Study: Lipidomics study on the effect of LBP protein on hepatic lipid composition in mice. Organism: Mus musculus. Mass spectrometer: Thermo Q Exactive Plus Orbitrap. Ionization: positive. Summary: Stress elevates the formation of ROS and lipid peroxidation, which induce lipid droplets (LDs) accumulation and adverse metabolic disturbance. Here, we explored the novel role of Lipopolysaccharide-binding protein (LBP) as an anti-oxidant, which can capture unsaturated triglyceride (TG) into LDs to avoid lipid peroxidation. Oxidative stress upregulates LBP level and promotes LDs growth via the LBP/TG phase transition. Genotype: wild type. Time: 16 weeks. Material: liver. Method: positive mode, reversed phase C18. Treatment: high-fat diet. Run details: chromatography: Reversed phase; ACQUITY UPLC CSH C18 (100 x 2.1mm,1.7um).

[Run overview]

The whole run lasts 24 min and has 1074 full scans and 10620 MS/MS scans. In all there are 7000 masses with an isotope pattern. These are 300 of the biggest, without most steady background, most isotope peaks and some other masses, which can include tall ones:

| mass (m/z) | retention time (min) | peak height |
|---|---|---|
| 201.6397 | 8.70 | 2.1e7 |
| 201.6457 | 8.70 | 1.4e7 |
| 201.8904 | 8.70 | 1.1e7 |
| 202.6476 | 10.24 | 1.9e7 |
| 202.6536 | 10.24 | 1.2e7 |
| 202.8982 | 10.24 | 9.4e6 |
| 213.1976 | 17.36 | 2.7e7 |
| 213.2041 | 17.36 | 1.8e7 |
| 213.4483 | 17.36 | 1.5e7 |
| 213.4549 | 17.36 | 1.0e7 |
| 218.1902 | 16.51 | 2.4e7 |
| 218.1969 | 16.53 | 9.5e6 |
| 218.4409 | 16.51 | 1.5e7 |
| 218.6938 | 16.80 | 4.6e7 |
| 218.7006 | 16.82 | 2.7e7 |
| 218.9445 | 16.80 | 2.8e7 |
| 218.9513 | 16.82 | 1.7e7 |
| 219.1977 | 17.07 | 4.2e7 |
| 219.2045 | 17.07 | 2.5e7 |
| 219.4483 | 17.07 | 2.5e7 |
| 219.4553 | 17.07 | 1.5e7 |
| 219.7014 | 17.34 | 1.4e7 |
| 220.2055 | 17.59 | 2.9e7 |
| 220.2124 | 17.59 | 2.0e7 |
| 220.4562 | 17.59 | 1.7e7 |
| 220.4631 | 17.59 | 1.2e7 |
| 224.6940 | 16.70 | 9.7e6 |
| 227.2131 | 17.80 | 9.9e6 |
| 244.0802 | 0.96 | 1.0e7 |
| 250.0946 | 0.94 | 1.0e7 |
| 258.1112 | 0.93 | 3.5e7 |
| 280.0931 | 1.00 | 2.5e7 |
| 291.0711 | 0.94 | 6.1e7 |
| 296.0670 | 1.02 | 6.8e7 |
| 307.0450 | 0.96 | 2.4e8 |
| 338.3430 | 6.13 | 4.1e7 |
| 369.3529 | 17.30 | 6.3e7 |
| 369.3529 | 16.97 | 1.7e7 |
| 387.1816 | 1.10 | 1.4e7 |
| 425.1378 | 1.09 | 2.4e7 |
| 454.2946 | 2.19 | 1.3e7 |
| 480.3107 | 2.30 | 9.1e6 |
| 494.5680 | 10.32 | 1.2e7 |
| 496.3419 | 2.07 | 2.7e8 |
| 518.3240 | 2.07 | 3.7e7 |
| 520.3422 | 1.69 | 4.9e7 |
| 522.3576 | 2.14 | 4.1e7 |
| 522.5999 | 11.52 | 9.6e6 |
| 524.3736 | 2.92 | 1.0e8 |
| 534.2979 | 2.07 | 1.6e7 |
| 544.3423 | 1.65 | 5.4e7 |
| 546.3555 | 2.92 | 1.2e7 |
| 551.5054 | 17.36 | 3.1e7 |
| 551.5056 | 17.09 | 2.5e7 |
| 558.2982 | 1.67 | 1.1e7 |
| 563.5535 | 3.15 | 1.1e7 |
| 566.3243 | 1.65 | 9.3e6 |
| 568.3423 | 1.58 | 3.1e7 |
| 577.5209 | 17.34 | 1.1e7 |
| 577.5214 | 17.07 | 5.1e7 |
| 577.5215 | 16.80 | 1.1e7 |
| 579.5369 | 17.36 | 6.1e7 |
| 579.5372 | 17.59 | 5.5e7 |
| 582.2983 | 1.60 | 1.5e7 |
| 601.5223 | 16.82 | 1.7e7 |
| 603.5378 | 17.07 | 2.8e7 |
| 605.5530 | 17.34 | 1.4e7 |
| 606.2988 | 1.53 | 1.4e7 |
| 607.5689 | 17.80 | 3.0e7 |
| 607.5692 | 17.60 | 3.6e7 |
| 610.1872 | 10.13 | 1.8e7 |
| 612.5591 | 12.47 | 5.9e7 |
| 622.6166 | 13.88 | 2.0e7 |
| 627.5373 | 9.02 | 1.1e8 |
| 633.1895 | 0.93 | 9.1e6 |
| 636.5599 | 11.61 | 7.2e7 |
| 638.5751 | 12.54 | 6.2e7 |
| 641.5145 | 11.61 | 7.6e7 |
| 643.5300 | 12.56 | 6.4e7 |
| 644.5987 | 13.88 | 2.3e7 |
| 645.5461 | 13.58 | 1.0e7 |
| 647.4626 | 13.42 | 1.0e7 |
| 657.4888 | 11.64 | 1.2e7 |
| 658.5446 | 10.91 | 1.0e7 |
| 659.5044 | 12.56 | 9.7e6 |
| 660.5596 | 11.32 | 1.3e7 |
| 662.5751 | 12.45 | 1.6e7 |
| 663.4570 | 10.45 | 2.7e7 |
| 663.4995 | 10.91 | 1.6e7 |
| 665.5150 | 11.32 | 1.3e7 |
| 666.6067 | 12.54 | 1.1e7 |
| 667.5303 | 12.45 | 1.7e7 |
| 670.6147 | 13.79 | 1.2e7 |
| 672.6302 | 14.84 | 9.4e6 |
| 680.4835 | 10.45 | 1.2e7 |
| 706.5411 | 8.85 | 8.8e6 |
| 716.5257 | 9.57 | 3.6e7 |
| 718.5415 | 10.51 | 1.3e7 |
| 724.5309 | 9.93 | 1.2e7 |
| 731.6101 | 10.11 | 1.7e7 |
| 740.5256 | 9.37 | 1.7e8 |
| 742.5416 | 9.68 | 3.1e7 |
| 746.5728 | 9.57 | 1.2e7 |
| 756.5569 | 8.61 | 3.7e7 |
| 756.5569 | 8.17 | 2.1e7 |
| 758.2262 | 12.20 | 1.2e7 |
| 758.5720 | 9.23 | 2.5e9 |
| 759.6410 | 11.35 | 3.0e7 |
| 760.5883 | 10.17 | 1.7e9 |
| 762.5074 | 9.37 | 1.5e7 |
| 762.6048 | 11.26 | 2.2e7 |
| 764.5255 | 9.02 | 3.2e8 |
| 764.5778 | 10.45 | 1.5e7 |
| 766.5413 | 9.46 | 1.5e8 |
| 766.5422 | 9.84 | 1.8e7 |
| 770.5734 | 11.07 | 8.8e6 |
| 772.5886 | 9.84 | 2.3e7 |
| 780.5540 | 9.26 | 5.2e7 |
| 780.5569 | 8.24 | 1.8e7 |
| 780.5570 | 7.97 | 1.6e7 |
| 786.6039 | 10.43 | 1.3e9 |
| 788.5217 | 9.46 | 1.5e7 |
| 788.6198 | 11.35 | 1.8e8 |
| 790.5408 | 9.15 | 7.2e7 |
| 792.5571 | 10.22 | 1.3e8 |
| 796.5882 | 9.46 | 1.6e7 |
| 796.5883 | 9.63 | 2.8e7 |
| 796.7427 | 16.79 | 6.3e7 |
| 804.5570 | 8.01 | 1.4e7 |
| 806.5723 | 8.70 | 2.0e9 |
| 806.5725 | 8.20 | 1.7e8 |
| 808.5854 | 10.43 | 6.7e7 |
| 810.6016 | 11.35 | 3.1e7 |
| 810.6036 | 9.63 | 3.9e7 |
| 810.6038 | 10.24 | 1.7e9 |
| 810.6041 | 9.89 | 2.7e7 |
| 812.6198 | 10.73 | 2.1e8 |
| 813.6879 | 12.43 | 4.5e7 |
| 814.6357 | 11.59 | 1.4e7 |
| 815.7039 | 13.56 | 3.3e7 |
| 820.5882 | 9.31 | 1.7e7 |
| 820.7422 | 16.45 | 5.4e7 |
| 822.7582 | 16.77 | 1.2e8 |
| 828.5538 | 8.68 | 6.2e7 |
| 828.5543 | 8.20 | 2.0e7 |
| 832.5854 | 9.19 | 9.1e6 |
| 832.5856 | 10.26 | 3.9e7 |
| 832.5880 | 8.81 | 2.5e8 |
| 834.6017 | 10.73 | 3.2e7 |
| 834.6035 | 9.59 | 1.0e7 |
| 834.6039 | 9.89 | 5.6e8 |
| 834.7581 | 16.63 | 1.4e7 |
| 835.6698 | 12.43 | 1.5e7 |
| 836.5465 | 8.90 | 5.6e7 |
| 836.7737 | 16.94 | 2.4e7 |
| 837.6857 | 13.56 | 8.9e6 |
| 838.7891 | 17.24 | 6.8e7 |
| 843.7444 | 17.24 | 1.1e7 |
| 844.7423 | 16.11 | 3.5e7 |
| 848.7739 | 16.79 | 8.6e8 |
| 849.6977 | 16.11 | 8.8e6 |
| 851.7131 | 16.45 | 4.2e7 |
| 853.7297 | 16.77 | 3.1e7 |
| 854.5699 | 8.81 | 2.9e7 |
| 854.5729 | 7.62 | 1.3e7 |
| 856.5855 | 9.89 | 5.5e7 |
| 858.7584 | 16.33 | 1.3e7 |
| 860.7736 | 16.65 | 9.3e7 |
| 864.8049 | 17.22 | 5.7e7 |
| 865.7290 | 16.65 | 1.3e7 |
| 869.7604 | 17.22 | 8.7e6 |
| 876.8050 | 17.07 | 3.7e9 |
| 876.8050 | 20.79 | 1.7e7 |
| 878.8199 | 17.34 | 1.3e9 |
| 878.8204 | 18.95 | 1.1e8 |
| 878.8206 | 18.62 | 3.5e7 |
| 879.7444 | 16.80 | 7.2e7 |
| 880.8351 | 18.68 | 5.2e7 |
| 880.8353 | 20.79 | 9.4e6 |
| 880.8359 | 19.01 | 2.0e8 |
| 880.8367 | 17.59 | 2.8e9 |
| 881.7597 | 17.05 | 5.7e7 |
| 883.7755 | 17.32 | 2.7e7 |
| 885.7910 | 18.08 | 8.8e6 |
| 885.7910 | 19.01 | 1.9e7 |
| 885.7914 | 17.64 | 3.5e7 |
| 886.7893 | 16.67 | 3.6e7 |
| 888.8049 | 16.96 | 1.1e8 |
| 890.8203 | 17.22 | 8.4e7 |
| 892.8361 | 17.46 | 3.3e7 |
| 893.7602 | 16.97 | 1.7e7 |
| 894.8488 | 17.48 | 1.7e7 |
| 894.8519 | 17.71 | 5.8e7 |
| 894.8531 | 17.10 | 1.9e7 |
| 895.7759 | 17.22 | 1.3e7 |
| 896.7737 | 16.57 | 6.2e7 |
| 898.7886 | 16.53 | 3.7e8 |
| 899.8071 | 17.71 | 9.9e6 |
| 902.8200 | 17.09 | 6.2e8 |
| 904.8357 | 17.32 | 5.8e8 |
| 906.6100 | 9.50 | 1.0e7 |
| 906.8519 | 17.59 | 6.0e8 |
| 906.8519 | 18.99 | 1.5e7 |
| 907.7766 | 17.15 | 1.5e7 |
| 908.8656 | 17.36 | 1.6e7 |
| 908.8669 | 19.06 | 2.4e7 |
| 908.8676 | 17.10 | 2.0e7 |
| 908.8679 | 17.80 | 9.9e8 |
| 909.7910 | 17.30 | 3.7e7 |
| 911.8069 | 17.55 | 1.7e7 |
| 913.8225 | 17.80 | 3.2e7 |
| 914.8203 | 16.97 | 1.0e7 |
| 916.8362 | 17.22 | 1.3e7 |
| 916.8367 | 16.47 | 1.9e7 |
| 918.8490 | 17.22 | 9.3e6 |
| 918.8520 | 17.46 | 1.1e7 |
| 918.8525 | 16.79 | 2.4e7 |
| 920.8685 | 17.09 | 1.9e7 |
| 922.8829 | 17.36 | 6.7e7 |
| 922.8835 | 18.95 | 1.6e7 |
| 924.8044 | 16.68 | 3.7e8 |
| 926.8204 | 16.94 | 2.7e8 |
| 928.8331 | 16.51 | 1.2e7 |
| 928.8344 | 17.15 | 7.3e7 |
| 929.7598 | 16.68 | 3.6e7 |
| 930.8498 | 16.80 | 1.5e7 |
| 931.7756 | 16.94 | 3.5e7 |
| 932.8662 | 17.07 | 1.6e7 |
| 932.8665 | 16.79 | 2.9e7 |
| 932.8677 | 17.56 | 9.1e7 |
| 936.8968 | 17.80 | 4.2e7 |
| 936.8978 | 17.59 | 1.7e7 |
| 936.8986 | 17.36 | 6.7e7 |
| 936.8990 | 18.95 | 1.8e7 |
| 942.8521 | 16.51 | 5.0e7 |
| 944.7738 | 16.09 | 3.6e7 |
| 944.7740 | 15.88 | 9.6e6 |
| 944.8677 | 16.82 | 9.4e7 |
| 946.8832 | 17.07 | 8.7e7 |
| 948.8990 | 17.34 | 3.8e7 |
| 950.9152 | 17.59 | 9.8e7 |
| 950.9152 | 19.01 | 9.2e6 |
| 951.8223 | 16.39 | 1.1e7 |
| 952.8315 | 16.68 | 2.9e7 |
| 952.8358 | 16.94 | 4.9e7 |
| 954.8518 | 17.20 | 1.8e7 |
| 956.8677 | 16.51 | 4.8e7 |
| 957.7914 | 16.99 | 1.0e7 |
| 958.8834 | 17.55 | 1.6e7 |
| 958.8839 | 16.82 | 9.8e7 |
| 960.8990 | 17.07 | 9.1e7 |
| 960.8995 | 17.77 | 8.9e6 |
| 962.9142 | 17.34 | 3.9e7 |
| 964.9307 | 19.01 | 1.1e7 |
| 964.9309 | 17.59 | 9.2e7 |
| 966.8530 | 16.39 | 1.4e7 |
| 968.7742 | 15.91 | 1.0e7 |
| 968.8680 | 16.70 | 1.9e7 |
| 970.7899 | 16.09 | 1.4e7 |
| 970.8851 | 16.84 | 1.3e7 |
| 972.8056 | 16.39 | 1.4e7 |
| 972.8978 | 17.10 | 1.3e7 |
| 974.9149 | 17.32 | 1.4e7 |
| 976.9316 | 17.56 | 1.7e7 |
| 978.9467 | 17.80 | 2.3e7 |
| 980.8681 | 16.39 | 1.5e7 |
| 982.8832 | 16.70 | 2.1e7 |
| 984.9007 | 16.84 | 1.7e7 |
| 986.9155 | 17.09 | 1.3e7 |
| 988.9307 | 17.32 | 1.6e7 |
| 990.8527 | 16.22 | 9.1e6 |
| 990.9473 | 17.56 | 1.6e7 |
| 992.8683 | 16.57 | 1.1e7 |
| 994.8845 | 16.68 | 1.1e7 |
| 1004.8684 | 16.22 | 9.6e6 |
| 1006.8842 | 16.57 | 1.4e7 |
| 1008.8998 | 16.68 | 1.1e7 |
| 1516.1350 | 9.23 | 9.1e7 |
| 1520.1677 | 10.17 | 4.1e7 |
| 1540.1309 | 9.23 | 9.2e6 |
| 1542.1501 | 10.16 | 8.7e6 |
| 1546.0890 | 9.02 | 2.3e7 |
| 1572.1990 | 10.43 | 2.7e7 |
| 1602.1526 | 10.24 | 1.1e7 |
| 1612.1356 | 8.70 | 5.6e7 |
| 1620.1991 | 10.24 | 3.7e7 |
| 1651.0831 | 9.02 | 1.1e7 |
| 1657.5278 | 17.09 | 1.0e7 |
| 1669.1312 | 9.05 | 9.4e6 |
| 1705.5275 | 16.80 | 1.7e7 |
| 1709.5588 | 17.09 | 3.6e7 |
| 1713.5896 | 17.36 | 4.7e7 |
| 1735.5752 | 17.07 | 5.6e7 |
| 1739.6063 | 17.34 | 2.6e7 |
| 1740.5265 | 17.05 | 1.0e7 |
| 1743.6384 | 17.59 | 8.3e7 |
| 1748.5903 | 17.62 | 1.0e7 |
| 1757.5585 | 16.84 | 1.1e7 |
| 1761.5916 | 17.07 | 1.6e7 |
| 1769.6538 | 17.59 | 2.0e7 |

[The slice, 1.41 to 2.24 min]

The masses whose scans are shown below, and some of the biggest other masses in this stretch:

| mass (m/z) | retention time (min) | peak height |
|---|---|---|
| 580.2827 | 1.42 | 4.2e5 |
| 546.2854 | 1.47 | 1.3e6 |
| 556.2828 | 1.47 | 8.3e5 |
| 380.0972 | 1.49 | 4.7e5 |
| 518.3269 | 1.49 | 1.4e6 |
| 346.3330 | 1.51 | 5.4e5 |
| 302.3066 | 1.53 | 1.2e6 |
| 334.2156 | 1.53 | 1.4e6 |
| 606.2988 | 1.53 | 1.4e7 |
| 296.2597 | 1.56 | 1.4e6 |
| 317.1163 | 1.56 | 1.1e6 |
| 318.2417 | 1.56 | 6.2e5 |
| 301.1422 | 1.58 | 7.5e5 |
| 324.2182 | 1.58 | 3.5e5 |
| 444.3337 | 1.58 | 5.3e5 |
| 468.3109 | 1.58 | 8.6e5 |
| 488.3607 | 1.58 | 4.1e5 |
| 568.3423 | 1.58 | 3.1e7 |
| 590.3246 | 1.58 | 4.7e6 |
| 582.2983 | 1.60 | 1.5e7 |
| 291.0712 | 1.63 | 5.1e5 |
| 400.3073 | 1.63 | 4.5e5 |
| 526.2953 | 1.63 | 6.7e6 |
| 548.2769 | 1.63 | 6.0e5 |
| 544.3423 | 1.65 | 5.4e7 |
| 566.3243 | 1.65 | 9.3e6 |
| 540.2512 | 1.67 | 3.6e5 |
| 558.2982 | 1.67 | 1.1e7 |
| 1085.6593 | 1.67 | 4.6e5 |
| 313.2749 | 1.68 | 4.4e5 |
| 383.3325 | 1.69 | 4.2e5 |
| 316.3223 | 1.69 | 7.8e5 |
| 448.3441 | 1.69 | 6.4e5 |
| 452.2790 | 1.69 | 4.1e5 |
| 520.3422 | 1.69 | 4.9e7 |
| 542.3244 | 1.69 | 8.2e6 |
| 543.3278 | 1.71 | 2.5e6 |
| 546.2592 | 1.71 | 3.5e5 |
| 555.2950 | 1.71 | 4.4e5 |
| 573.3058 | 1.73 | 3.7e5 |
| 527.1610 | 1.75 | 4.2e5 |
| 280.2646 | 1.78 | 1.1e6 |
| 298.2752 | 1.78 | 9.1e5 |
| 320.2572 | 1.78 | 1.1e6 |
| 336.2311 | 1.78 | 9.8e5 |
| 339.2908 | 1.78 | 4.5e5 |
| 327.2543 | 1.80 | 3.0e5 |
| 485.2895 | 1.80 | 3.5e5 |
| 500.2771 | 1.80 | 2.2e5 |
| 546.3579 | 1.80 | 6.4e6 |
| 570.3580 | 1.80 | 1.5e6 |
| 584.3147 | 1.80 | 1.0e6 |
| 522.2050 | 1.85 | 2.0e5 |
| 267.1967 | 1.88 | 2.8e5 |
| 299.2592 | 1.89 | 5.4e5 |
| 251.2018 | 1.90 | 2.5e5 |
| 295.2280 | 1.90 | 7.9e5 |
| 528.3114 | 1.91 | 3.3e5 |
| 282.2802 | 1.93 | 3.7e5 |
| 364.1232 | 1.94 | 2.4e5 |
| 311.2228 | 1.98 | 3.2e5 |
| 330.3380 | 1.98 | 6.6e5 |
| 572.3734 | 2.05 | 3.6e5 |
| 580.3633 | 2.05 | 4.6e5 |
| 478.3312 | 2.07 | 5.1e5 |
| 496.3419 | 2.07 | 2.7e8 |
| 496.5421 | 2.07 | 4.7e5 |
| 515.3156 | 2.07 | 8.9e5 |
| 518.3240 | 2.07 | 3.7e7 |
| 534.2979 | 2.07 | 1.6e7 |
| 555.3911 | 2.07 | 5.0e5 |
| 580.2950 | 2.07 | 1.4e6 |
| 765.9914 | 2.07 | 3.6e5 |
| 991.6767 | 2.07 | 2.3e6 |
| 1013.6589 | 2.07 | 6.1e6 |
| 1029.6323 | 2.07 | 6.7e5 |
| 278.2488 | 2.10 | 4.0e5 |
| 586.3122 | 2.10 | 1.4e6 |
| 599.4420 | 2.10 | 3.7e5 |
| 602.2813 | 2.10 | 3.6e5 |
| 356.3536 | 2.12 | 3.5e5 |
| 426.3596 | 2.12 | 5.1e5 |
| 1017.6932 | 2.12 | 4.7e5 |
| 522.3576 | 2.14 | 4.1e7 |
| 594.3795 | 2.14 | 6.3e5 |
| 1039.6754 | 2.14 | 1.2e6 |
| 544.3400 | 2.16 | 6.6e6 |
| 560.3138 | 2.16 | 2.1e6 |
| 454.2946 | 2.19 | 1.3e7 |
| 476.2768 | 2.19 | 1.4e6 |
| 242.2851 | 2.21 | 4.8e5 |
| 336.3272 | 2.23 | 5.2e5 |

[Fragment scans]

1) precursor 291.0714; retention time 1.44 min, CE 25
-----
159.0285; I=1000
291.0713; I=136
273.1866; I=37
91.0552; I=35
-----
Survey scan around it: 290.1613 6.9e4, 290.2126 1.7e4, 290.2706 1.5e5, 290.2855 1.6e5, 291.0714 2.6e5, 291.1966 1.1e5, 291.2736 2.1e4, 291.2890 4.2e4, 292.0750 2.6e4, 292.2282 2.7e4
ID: Likely Inosine, O=c1nc[nH]c2c1ncn2C1OC(CO)C(O)C1O (C10H12N4O5, [M+Na]+). Estimated probability 0.90.
Peak formulas, by exact mass:
  291.0713 C10H12N4NaO5+ precursor
  159.0285 C5H4N4NaO+ (loss of C5H8O4)
Possible structures for C10H12N4O5 [M+Na]+ (probability):
  Inosine, O=c1nc[nH]c2c1ncn2C1OC(CO)C(O)C1O: 90%
  none of these: 10%

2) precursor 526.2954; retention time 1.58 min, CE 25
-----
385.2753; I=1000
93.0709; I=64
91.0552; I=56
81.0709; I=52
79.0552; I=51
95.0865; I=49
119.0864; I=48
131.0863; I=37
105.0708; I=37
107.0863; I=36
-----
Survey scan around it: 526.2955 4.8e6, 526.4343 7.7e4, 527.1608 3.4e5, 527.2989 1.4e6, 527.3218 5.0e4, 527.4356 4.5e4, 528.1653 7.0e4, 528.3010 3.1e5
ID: lysophosphatidylethanolamine; LPE 22:6; C27H44NO7P; [M+H]+. Double-bond position and branching are not determined.
Peak formulas, by exact mass:
  119.0864 C9H11+
  95.0865 C7H11+
  93.0709 C7H9+
  91.0552 C7H7+
  81.0709 C6H9+
  79.0552 C6H7+

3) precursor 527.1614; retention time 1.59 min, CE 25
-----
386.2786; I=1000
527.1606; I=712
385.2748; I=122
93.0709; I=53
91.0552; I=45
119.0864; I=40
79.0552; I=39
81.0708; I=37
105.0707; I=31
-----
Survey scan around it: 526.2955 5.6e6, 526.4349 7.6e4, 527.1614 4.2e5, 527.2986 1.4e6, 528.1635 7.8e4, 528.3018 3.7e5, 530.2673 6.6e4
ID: Ion C18H32NaO16+, likely [M+Na]+ of C18H32O16; structure open. Much of the strong signal is not assigned to this ion. The spectrum may be mixed.

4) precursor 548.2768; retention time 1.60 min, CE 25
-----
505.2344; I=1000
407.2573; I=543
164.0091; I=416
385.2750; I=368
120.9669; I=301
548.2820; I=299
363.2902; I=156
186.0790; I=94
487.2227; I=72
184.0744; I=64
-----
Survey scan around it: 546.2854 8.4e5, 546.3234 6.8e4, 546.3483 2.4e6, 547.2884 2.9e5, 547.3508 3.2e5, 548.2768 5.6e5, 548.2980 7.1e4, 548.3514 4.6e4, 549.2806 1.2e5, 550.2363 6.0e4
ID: Appears at about the same time as scan 2, and the two masses fit one molecule, C27H44NO7P, as [M+H]+ there and [M+Na]+ here. The ion is then C27H44NNaO7P+.

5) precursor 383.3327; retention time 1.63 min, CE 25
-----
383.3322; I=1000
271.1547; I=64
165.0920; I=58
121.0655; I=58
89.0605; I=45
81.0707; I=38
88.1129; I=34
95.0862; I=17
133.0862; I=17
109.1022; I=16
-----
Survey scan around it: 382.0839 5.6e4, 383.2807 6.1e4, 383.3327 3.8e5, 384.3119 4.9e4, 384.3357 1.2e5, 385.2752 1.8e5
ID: Composition C27H43O+; not identified further. This scan alone may not settle the call.

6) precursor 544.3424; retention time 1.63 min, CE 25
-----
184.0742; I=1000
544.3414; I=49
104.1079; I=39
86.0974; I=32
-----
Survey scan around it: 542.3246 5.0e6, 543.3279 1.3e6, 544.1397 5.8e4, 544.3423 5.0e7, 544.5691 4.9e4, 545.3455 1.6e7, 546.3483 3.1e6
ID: [M+H]+ of LPC 20:4, C28H50NO7P (rule-based lipid annotation). The chain is known only by its carbons and double bonds.
Peak formulas, by exact mass:
  544.3414 C28H51NO7P+ precursor
  184.0742 C5H15NO4P+

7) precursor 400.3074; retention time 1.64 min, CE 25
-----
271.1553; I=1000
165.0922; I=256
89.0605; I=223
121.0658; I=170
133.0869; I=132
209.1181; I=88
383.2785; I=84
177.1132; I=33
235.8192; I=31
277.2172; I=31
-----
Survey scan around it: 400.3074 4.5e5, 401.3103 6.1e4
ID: Likely Triton X-45(n=4), CC(C)(C)CC(C)(C)c1ccc(OCCOCCOCCOCCO)cc1 (C22H38O5, [M+NH4]+). Estimated probability 0.78. Likely class: Benzene and substituted derivatives.
Peak formulas, by exact mass:
  271.1553 C14H23O5+ from *c1ccc(OCCOCCOCCOCCO)cc1
  209.1181 C12H17O3+
  165.0922 C10H13O2+
  121.0658 C8H9O+
Possible structures for C22H38O5 [M+NH4]+ (probability):
  Triton X-45(n=4), CC(C)(C)CC(C)(C)c1ccc(OCCOCCOCCOCCO)cc1: 78%
  none of these: 22%

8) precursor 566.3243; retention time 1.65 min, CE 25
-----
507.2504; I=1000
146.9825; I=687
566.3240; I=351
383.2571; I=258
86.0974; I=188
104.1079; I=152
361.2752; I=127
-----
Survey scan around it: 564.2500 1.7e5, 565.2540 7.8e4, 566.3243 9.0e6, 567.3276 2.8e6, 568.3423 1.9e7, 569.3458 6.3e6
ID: Elutes with scan 6, and the two masses fit one molecule, C28H50NO7P, as [M+H]+ there and [M+Na]+ here. That would make the ion C28H50NNaO7P+.

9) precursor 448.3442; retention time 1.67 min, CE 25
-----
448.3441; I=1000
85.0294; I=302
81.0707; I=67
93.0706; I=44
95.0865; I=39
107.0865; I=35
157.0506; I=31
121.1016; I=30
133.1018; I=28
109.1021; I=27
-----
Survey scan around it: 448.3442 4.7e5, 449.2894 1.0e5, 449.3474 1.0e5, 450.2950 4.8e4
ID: C27H45NO4, [M+H]+: CAR 20:4 or an isomer (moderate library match). The chain is known only by its carbons and double bonds.
Peak formulas, by exact mass:
  448.3441 C27H46NO4+ precursor
  157.0506 C7H9O4+
  133.1018 C10H13+
  121.1016 C9H13+
  109.1021 C8H13+
  107.0865 C8H11+
  95.0865 C7H11+
  93.0706 C7H9+
  85.0294 C4H5O2+
  81.0707 C6H9+

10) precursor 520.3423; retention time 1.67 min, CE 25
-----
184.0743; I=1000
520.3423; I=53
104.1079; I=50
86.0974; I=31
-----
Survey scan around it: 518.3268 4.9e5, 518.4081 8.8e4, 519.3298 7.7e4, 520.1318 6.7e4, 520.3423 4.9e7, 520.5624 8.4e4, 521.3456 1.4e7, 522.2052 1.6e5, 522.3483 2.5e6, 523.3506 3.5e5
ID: [M+H]+ of LPC 18:2, C26H50NO7P (rule-based lipid annotation).
Peak formulas, by exact mass:
  520.3423 C26H51NO7P+ precursor
  184.0743 C5H15NO4P+
  104.1079 C5H14NO+

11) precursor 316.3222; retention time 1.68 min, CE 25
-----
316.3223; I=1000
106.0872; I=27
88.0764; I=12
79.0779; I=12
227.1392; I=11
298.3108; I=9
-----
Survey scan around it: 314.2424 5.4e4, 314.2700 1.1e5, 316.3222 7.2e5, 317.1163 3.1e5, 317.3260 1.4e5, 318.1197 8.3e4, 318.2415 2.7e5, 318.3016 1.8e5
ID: Composition C19H42NO2+; not identified further. Estimated probability 0.92.
Peak formulas, by exact mass:
  316.3223 C19H42NO2+ precursor
  106.0872 C4H12NO2+
  88.0764 C4H10NO+

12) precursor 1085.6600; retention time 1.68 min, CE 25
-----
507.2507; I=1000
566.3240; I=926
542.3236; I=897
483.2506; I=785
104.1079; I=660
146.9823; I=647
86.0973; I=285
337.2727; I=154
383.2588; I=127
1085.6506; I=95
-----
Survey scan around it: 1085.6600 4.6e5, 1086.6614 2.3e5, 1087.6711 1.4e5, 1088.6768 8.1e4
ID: Low-mass fragments fit 104.1079 C5H14NO+, 86.0973 C5H12N+. Possible markers: 104.1079 (choline).

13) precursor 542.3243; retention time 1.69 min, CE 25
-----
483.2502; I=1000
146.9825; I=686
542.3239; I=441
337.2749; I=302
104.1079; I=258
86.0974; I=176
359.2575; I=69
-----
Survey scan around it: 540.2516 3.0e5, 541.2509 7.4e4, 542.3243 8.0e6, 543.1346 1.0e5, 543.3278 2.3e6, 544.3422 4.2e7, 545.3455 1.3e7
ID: Elutes with scan 10, and together they fit one molecule, C26H50NO7P, as [M+H]+ there and [M+Na]+ here. The ion is then C26H50NNaO7P+.
Peak formulas, by exact mass:
  542.3239 C26H50NNaO7P+ precursor
  359.2575 C21H36NaO3+ (loss of C5H14NO4P)
  337.2749 C19H38NaO3+
  146.9825 C2H5NaO4P+
  104.1079 C5H14NO+
  86.0974 C5H12N+

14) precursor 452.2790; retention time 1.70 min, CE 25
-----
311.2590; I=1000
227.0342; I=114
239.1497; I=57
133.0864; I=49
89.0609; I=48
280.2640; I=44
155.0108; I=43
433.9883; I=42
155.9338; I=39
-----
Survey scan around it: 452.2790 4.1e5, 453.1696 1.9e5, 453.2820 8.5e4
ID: Lipid: LPE 16:1 (C21H42NO7P, [M+H]+). Double-bond position and branching are not determined.
Peak formulas, by exact mass:
  227.0342 C6H12O7P+
  155.0108 C3H8O5P+
  133.0864 C6H13O3+
  89.0609 C4H9O2+

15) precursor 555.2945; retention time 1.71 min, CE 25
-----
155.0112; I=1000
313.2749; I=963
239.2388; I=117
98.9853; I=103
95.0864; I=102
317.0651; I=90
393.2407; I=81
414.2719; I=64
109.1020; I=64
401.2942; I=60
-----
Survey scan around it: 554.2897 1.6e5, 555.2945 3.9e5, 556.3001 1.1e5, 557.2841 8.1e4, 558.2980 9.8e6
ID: Likely the lipid LPI 16:0 (C25H49O12P, [M+H-H2O]+). Estimated probability 0.82.
Peak formulas, by exact mass:
  401.2942 C22H41O6+ (loss of C3H7O5P)
  317.0651 C9H18O10P+
  239.2388 C16H31O+
  155.0112 C3H8O5P+
  109.1020 C8H13+
  98.9853 H4O4P+
  95.0864 C7H11+

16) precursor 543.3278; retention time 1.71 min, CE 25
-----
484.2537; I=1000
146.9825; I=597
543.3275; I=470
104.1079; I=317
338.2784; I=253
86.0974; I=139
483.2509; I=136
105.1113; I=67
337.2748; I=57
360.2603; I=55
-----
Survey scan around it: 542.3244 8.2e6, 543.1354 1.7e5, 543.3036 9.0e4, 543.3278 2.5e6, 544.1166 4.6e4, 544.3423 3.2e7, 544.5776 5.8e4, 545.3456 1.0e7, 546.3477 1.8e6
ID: Composition C26H50NNaO7P+; not identified further. The selected precursor is its M+1 isotope peak.

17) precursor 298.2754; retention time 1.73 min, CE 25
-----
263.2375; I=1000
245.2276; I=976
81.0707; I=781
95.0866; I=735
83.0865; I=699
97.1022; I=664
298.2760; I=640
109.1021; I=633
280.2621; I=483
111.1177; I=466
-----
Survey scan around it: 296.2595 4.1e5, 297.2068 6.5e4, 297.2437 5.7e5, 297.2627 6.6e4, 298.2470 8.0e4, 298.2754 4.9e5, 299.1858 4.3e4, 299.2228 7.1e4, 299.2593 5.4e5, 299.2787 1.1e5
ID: Composition C18H36NO2+; not identified further. Estimated probability 1.00. Likely class: Fatty Acyls.
Peak formulas, by exact mass:
  298.2760 C18H36NO2+ precursor
  245.2276 C18H29+ (loss of 2 H2O + NH3)
  111.1177 C8H15+ (loss of C10H21NO2)
  109.1021 C8H13+ (loss of C10H23NO2)
  97.1022 C7H13+
  95.0866 C7H11+
  83.0865 C6H11+
  81.0707 C6H9+
Possible structures for C18H35NO2 [M+H]+ (probability):
  CCCCCCCCCC(=O)CCCCCCCC(N)=O (in silico): 13%
  10-oxooctadecanamide, CCCCCCCCC(=O)CCCCCCCCC(N)=O: 3%
  none of these: 84%

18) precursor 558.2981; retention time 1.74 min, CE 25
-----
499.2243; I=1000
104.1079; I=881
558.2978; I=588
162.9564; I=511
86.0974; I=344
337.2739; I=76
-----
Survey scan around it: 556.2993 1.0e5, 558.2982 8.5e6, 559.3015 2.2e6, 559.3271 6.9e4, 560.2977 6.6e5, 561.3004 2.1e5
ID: Appears at about the same time as scan 10, and the two masses fit one molecule, C26H50NO7P, as [M+H]+ there and [M+K]+ here. The ion is then C26H50KNO7P+.
Peak formulas, by exact mass:
  558.2978 C26H50KNO7P+ precursor
  162.9564 C2H5KO4P+
  104.1079 C5H14NO+
  86.0974 C5H12N+

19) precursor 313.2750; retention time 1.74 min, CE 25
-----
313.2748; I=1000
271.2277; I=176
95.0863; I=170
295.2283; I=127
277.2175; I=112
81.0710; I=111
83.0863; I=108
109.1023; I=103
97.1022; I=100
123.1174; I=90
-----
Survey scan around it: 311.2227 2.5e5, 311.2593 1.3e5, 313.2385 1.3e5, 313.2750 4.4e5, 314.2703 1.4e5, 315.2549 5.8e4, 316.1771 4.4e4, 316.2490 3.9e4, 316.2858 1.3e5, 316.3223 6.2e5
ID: Composition C19H37O3+; not identified further. Estimated probability 0.99.
Peak formulas, by exact mass:
  313.2748 C19H37O3+ precursor
  123.1174 C9H15+ (loss of C10H22O3)
  109.1023 C8H13+
  97.1022 C7H13+
  95.0863 C7H11+
  83.0863 C6H11+
  81.0710 C6H9+

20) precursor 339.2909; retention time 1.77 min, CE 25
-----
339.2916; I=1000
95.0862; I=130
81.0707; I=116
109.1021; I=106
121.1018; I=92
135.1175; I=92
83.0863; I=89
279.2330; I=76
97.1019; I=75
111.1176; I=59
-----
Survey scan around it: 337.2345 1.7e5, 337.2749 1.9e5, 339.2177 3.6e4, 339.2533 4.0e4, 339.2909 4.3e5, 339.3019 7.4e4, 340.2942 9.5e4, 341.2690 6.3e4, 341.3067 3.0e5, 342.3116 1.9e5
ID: Composition C21H39O3+; not identified further. Estimated probability 1.00.
Peak formulas, by exact mass:
  339.2916 C21H39O3+ precursor
  135.1175 C10H15+
  121.1018 C9H13+
  111.1176 C8H15+
  109.1021 C8H13+
  97.1019 C7H13+
  95.0862 C7H11+
  83.0863 C6H11+
  81.0707 C6H9+

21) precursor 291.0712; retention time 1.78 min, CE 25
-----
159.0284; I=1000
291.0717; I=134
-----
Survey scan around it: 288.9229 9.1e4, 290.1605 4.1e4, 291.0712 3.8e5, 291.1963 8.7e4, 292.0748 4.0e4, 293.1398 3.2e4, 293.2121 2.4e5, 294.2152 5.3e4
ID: Likely Inosine, O=c1nc[nH]c2c1ncn2C1OC(CO)C(O)C1O (C10H12N4O5, [M+Na]+). Estimated probability 0.90.
Peak formulas, by exact mass:
  291.0717 C10H12N4NaO5+ precursor
  159.0284 C5H4N4NaO+ (loss of C5H8O4)
Possible structures for C10H12N4O5 [M+Na]+ (probability):
  Inosine, O=c1nc[nH]c2c1ncn2C1OC(CO)C(O)C1O: 90%
  none of these: 10%

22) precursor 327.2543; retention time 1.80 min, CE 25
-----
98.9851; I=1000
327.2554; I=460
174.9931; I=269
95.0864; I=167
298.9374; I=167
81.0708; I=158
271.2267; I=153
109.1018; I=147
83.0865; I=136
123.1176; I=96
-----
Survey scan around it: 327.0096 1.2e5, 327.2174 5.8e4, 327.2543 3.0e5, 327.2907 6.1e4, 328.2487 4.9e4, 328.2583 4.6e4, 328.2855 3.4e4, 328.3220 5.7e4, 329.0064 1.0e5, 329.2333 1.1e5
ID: Composition C19H35O4+; not identified further. This scan alone may not settle the call.

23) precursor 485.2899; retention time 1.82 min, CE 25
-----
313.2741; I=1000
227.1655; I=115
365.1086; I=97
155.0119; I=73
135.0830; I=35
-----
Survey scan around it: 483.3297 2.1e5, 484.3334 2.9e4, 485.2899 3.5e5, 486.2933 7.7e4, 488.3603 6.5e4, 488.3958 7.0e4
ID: Tentative composition C22H46O9P+.

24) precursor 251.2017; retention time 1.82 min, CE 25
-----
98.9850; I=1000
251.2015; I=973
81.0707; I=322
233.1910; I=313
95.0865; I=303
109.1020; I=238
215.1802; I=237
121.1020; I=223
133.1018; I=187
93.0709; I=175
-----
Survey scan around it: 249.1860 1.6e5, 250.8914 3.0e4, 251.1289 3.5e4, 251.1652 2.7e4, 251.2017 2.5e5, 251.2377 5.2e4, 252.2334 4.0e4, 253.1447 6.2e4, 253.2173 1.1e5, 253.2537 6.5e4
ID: Composition C16H27O2+; not identified further. Estimated probability 1.00.
Peak formulas, by exact mass:
  251.2015 C16H27O2+ precursor
  233.1910 C16H25O+ (loss of H2O)
  133.1018 C10H13+ (loss of C6H14O2)
  121.1020 C9H13+ (loss of C7H14O2)
  109.1020 C8H13+ (loss of C8H14O2)
  95.0865 C7H11+ (loss of C9H16O2)
  93.0709 C7H9+ (loss of C9H18O2)
  81.0707 C6H9+ (loss of C10H18O2)

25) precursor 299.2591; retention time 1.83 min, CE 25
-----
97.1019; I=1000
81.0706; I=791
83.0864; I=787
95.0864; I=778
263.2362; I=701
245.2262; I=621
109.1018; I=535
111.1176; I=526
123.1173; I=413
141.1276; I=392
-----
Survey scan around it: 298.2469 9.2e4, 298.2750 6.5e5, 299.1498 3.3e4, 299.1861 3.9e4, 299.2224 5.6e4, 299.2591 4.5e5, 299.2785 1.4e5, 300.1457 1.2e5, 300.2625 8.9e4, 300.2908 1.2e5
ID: Ion C18H35O3+, likely [M+H]+ of C18H34O3; structure open. Estimated probability 0.80.
Peak formulas, by exact mass:
  141.1276 C9H17O+ (loss of C9H18O2)
  123.1173 C9H15+ (loss of C9H20O3)
  111.1176 C8H15+ (loss of C10H20O3)
  109.1018 C8H13+ (loss of C10H22O3)
  97.1019 C7H13+
  95.0864 C7H11+
  83.0864 C6H11+
  81.0706 C6H9+
Possible structures for C18H34O3 [M+H]+ (probability):
  FA 18:1+1O, CCCCCCCCC1OC1CCCCCCCC(=O)O: 23%
  10-Oxooctadecanoic acid, CCCCCCCCC(=O)CCCCCCCCC(=O)O: 5%
  12-Oxooctadecanoic acid, CCCCCCC(=O)CCCCCCCCCCC(=O)O: 4%
  none of these: 68%

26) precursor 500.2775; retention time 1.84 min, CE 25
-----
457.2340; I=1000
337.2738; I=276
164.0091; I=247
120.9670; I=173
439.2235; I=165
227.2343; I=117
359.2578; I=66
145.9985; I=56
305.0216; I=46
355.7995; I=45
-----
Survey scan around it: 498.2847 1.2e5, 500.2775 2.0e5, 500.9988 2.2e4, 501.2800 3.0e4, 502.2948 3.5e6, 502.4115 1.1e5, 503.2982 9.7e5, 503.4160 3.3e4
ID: Composition C23H44NNaO7P+; not identified further. This scan alone may not settle the call.

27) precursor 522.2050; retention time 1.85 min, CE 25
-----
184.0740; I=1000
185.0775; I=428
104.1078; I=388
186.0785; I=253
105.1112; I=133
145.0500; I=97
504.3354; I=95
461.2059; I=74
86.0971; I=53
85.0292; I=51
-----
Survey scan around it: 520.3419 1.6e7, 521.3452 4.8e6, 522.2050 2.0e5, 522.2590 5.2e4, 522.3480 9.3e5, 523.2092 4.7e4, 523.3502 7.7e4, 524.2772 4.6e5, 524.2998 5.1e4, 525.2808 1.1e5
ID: Low-mass fragments fit 104.1078 C5H14NO+, 86.0971 C5H12N+, 85.0292 C4H5O2+. Possible markers: 104.1078 (choline). The spectrum may be mixed.

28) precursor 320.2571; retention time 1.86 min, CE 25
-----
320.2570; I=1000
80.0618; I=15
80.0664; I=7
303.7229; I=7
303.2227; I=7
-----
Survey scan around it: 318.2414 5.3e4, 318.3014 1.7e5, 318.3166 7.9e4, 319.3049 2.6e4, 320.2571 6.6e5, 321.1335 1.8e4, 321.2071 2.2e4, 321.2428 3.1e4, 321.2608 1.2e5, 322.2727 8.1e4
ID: Elutes with scan 17, and the two masses fit one molecule, C18H35NO2, as [M+H]+ there and [M+Na]+ here. The ion is then C18H35NNaO2+.

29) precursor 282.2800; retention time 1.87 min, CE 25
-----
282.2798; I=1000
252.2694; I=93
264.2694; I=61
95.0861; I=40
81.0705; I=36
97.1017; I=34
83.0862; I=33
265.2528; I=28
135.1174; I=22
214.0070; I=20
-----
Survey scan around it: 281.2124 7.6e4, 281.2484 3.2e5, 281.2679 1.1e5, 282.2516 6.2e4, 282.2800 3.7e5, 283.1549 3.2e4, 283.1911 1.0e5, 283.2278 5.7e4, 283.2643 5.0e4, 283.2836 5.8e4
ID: Mass differences fit H2O to 264.2694, CH2O to 252.2694. Low-mass fragments fit 97.1017 C7H13+, 95.0861 C7H11+, 83.0862 C6H11+, 81.0705 C6H9+.

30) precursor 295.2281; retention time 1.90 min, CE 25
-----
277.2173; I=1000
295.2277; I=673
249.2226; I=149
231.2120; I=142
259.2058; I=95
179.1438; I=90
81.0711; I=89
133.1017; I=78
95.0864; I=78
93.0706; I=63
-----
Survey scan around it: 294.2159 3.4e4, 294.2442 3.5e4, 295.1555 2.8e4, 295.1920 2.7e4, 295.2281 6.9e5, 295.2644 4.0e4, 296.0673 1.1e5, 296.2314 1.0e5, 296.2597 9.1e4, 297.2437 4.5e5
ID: Ion C18H31O3+, likely [M+H]+ of C18H30O3; structure open.

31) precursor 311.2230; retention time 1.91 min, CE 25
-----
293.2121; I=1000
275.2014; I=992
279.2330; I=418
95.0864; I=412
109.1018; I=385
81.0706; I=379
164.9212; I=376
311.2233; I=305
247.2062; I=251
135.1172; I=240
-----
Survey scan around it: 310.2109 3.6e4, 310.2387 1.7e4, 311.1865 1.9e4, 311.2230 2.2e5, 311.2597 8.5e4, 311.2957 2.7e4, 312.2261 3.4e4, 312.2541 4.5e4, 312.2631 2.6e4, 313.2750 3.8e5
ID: Composition C18H31O4+; not identified further. Estimated probability 1.00.
Peak formulas, by exact mass:
  311.2233 C18H31O4+ precursor
  135.1172 C10H15+ (loss of C8H16O4)
  109.1018 C8H13+
  95.0864 C7H11+
  81.0706 C6H9+

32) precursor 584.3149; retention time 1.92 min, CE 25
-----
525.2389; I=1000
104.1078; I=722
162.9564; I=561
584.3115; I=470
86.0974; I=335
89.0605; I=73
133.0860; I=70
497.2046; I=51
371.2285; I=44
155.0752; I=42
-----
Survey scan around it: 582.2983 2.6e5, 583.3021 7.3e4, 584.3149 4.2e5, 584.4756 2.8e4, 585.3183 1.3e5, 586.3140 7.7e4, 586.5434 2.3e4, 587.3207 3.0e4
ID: Low-mass fragments fit 104.1078 C5H14NO+, 89.0605 C4H9O2+, 86.0974 C5H12N+. Possible markers: 104.1078 (choline), 86.0974 (leucine or isoleucine immonium).

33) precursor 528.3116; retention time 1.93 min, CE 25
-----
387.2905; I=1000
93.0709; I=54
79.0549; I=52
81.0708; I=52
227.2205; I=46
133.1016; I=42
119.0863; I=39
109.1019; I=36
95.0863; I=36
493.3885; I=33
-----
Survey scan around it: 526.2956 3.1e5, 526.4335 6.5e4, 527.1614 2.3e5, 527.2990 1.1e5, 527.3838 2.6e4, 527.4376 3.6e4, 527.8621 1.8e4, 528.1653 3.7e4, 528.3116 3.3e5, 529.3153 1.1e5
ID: Fragments are those of a lysophosphatidylethanolamine. Mass fits LPE 22:5, C27H46NO7P, as [M+H]+. The chain is known only by its carbons and double bonds.
Peak formulas, by exact mass:
  133.1016 C10H13+
  93.0709 C7H9+
  81.0708 C6H9+
  79.0549 C6H7+

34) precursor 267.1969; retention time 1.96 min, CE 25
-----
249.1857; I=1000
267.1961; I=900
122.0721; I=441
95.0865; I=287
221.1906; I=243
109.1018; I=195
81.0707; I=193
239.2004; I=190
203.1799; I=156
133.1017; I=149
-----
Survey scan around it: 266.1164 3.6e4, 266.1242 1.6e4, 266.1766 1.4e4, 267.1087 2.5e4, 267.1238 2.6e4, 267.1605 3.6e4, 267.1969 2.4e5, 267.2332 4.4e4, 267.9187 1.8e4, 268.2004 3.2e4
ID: Low-mass fragments fit 133.1017 C10H13+, 109.1018 C8H13+, 95.0865 C7H11+, 81.0707 C6H9+.

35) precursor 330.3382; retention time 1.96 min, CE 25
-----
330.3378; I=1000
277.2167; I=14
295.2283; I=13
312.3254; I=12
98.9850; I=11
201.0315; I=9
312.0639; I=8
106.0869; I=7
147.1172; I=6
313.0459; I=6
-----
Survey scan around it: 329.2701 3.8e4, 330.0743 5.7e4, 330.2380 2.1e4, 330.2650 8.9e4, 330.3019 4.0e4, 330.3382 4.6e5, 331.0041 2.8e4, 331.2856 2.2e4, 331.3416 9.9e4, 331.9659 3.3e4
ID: Tentative composition C20H44NO2+.

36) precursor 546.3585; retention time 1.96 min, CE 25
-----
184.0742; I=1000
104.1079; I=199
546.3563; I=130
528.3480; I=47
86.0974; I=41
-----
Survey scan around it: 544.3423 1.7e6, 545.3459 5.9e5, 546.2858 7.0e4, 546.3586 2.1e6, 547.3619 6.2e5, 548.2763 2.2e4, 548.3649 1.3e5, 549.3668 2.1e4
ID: LPC 20:3, C28H52NO7P, [M+H]+; lysophosphatidylcholine by its class-specific fragments.
Peak formulas, by exact mass:
  546.3563 C28H53NO7P+ precursor
  528.3480 C28H51NO6P+ (loss of H2O)
  184.0742 C5H15NO4P+
  104.1079 C5H14NO+
  86.0974 C5H12N+

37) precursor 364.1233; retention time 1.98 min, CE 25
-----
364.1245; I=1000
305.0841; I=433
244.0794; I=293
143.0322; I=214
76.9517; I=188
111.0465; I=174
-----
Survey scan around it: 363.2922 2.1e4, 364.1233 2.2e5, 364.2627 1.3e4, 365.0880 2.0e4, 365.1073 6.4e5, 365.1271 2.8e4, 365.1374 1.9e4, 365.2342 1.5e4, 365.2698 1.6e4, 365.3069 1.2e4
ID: Composition C12H23NNaO10+; not identified further. This scan alone may not settle the call.

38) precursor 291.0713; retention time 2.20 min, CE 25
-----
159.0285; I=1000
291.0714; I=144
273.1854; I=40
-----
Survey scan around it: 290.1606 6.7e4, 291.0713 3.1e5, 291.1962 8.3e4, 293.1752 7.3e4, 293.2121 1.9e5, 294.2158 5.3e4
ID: Likely Inosine, O=c1nc[nH]c2c1ncn2C1OC(CO)C(O)C1O (C10H12N4O5, [M+Na]+). Estimated probability 0.89.
Peak formulas, by exact mass:
  291.0714 C10H12N4NaO5+ precursor
  159.0285 C5H4N4NaO+ (loss of C5H8O4)
Possible structures for C10H12N4O5 [M+Na]+ (probability):
  Inosine, O=c1nc[nH]c2c1ncn2C1OC(CO)C(O)C1O: 89%
  none of these: 11%

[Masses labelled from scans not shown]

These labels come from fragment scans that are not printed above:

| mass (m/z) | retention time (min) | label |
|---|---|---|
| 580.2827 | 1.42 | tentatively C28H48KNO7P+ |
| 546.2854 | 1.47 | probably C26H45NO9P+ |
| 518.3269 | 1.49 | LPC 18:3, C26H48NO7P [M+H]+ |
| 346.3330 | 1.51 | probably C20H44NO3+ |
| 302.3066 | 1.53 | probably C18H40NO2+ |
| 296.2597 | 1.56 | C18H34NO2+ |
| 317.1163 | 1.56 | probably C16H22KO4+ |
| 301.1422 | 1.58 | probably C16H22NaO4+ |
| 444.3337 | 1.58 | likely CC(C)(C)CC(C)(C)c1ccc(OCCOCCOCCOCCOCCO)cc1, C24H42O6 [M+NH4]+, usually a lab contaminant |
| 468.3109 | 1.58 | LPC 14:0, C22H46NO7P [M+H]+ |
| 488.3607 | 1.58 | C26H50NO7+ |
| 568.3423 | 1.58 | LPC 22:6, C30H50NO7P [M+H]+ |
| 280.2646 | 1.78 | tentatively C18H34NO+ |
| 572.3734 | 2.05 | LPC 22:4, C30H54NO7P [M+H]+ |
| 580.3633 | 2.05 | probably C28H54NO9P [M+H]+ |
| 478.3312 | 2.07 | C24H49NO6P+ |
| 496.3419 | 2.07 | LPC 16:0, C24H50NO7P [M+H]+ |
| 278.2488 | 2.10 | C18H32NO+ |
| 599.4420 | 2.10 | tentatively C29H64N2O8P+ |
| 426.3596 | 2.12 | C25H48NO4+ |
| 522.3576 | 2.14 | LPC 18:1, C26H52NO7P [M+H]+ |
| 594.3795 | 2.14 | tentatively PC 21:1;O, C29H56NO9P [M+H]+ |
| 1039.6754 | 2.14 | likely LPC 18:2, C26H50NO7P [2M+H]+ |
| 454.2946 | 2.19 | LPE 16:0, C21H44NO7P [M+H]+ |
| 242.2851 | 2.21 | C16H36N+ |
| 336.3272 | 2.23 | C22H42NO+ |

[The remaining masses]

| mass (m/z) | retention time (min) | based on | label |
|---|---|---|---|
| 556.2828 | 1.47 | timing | probably [M+K]+ of the molecule that gives 518.3269 (LPC 18:3) |
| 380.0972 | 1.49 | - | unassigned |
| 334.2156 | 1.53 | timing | probably [M+K]+ of the molecule that gives 296.2597 (C18H33NO2) |
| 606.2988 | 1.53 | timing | probably [M+K]+ of the molecule that gives 568.3423 (LPC 22:6) |
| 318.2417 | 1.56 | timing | probably [M+Na]+ of the molecule that gives 296.2597 (C18H33NO2) |
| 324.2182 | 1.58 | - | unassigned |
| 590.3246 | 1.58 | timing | probably [M+Na]+ of the molecule that gives 568.3423 (LPC 22:6) |
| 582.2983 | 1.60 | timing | probably [M+K]+ of the molecule that gives 544.3423 (LPC 20:4) |
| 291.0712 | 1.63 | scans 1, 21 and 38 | likely Inosine, C10H12N4O5 [M+Na]+ |
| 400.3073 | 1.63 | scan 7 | likely Triton X-45(n=4), C22H38O5 [M+NH4]+, usually a lab contaminant |
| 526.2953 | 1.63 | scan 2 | LPE 22:6, C27H44NO7P [M+H]+ |
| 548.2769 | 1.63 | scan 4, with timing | probably [M+Na]+ of the molecule that gives 526.2953 (LPE 22:6) |
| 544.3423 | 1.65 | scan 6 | LPC 20:4, C28H50NO7P [M+H]+ |
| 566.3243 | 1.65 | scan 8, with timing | probably [M+Na]+ of the molecule that gives 544.3423 (LPC 20:4) |
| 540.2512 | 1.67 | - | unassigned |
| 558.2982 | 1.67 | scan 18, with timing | probably [M+K]+ of the molecule that gives 520.3422 (LPC 18:2) |
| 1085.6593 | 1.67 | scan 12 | unassigned |
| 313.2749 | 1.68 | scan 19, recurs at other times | C19H37O3+ (perhaps background, or a peak's tail) |
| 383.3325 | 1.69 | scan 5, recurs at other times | probably C27H43O+ (perhaps background, or a peak's tail) |
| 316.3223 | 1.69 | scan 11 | C19H42NO2+ |
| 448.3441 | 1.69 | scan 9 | tentatively CAR 20:4 or an isomer, C27H45NO4 [M+H]+ |
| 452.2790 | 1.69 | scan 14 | LPE 16:1, C21H42NO7P [M+H]+ |
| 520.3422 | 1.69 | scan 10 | LPC 18:2, C26H50NO7P [M+H]+ |
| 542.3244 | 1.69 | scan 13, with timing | probably [M+Na]+ of the molecule that gives 520.3422 (LPC 18:2) |
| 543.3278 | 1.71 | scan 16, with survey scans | probably an isotope peak of 542.3244 |
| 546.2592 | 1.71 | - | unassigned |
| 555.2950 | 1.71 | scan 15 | likely LPI 16:0, C25H49O12P [M+H-H2O]+ |
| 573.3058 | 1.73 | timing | probably [M+H]+ of the molecule that gives 555.2950 (likely LPI 16:0) |
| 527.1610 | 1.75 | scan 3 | probably C18H32O16 [M+Na]+ (the spectrum may be mixed) |
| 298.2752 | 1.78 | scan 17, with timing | probably [M+H]+ of the molecule that gives 320.2572 (C18H35NO2) |
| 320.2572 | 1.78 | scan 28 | probably C18H35NNaO2+, which with 298.2752 and 336.2311 fits [M+Na]+ of C18H35NO2 |
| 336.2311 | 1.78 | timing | probably [M+K]+ of the molecule that gives 320.2572 (C18H35NO2) |
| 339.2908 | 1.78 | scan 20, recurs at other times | C21H39O3+ (perhaps background, or a peak's tail) |
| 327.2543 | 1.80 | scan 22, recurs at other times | probably C19H35O4+ (perhaps background, or a peak's tail) |
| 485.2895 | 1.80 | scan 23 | tentatively C22H46O9P+ |
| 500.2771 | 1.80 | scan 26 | probably C23H44NNaO7P+ |
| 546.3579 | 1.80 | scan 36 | LPC 20:3, C28H52NO7P [M+H]+ |
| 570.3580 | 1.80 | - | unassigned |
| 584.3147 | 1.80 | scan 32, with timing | probably [M+K]+ of the molecule that gives 546.3579 (LPC 20:3) |
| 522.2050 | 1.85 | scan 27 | unassigned |
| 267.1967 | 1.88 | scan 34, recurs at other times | unassigned (perhaps background, or a peak's tail) |
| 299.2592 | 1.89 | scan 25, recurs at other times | probably C18H34O3 [M+H]+ (perhaps background, or a peak's tail) |
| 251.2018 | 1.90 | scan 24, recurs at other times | C16H27O2+ (perhaps background, or a peak's tail) |
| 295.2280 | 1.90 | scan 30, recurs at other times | probably C18H30O3 [M+H]+ (perhaps background, or a peak's tail) |
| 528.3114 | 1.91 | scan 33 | LPE 22:5, C27H46NO7P [M+H]+ |
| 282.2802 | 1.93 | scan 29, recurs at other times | unassigned (perhaps background, or a peak's tail) |
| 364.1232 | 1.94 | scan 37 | probably C12H23NNaO10+ |
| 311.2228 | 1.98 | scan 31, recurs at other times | C18H31O4+ (perhaps background, or a peak's tail) |
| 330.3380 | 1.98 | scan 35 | tentatively C20H44NO2+ |
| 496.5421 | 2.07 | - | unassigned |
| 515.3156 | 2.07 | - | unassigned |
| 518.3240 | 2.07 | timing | probably [M+Na]+ of the molecule that gives 496.3419 (LPC 16:0) |
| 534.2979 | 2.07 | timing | probably [M+K]+ of the molecule that gives 496.3419 (LPC 16:0) |
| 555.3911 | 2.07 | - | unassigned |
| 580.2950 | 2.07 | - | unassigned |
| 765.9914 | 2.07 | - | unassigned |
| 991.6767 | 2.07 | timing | probably [2M+H]+ of the molecule that gives 496.3419 (LPC 16:0) |
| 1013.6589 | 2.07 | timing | probably [2M+Na]+ of the molecule that gives 496.3419 (LPC 16:0) |
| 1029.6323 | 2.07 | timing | probably [2M+K]+ of the molecule that gives 496.3419 (LPC 16:0) |
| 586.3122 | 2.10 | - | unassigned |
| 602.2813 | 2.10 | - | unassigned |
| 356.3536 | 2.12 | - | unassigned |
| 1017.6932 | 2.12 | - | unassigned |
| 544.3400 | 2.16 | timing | probably [M+Na]+ of the molecule that gives 522.3576 (LPC 18:1) |
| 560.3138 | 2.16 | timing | probably [M+K]+ of the molecule that gives 522.3576 (LPC 18:1) |
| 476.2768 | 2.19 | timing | probably [M+Na]+ of the molecule that gives 454.2946 (LPE 16:0) |

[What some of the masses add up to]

- At 1.49 min, 2 masses probably come from one molecule, LPC 18:3 (C26H48NO7P): 518.3269 [M+H]+ and 556.2828 [M+K]+.
- At 1.56 min, 3 masses probably come from one molecule, C18H33NO2: 296.2597 [M+H]+, 318.2417 [M+Na]+ and 334.2156 [M+K]+.
- At 1.58 min, 3 masses probably come from one molecule, LPC 22:6 (C30H50NO7P): 568.3423 [M+H]+, 590.3246 [M+Na]+ and 606.2988 [M+K]+.
- At 1.63 min, 2 masses probably come from one molecule, LPE 22:6 (C27H44NO7P): 526.2953 [M+H]+ and 548.2769 [M+Na]+.
- At 1.65 min, 3 masses probably come from one molecule, LPC 20:4 (C28H50NO7P): 544.3423 [M+H]+, 566.3243 [M+Na]+ and 582.2983 [M+K]+.
- At 1.69 min, 3 masses probably come from one molecule, LPC 18:2 (C26H50NO7P): 520.3422 [M+H]+, 542.3244 [M+Na]+ and 558.2982 [M+K]+.
- At 1.71 min, 2 masses probably come from one molecule, likely LPI 16:0 (C25H49O12P): 555.2950 [M+H-H2O]+ and 573.3058 [M+H]+.
- At 1.78 min, 3 masses probably come from one molecule, C18H35NO2: 320.2572 [M+Na]+, 298.2752 [M+H]+ and 336.2311 [M+K]+.
- At 1.80 min, 2 masses probably come from one molecule, LPC 20:3 (C28H52NO7P): 546.3579 [M+H]+ and 584.3147 [M+K]+.
- At 2.07 min, 6 masses probably come from one molecule, LPC 16:0 (C24H50NO7P): 496.3419 [M+H]+, 518.3240 [M+Na]+, 534.2979 [M+K]+, 991.6767 [2M+H]+, 1013.6589 [2M+Na]+ and 1029.6323 [2M+K]+.
- At 2.14 min, 3 masses probably come from one molecule, LPC 18:1 (C26H52NO7P): 522.3576 [M+H]+, 544.3400 [M+Na]+ and 560.3138 [M+K]+.
- At 2.19 min, 2 masses probably come from one molecule, LPE 16:0 (C21H44NO7P): 454.2946 [M+H]+ and 476.2768 [M+Na]+.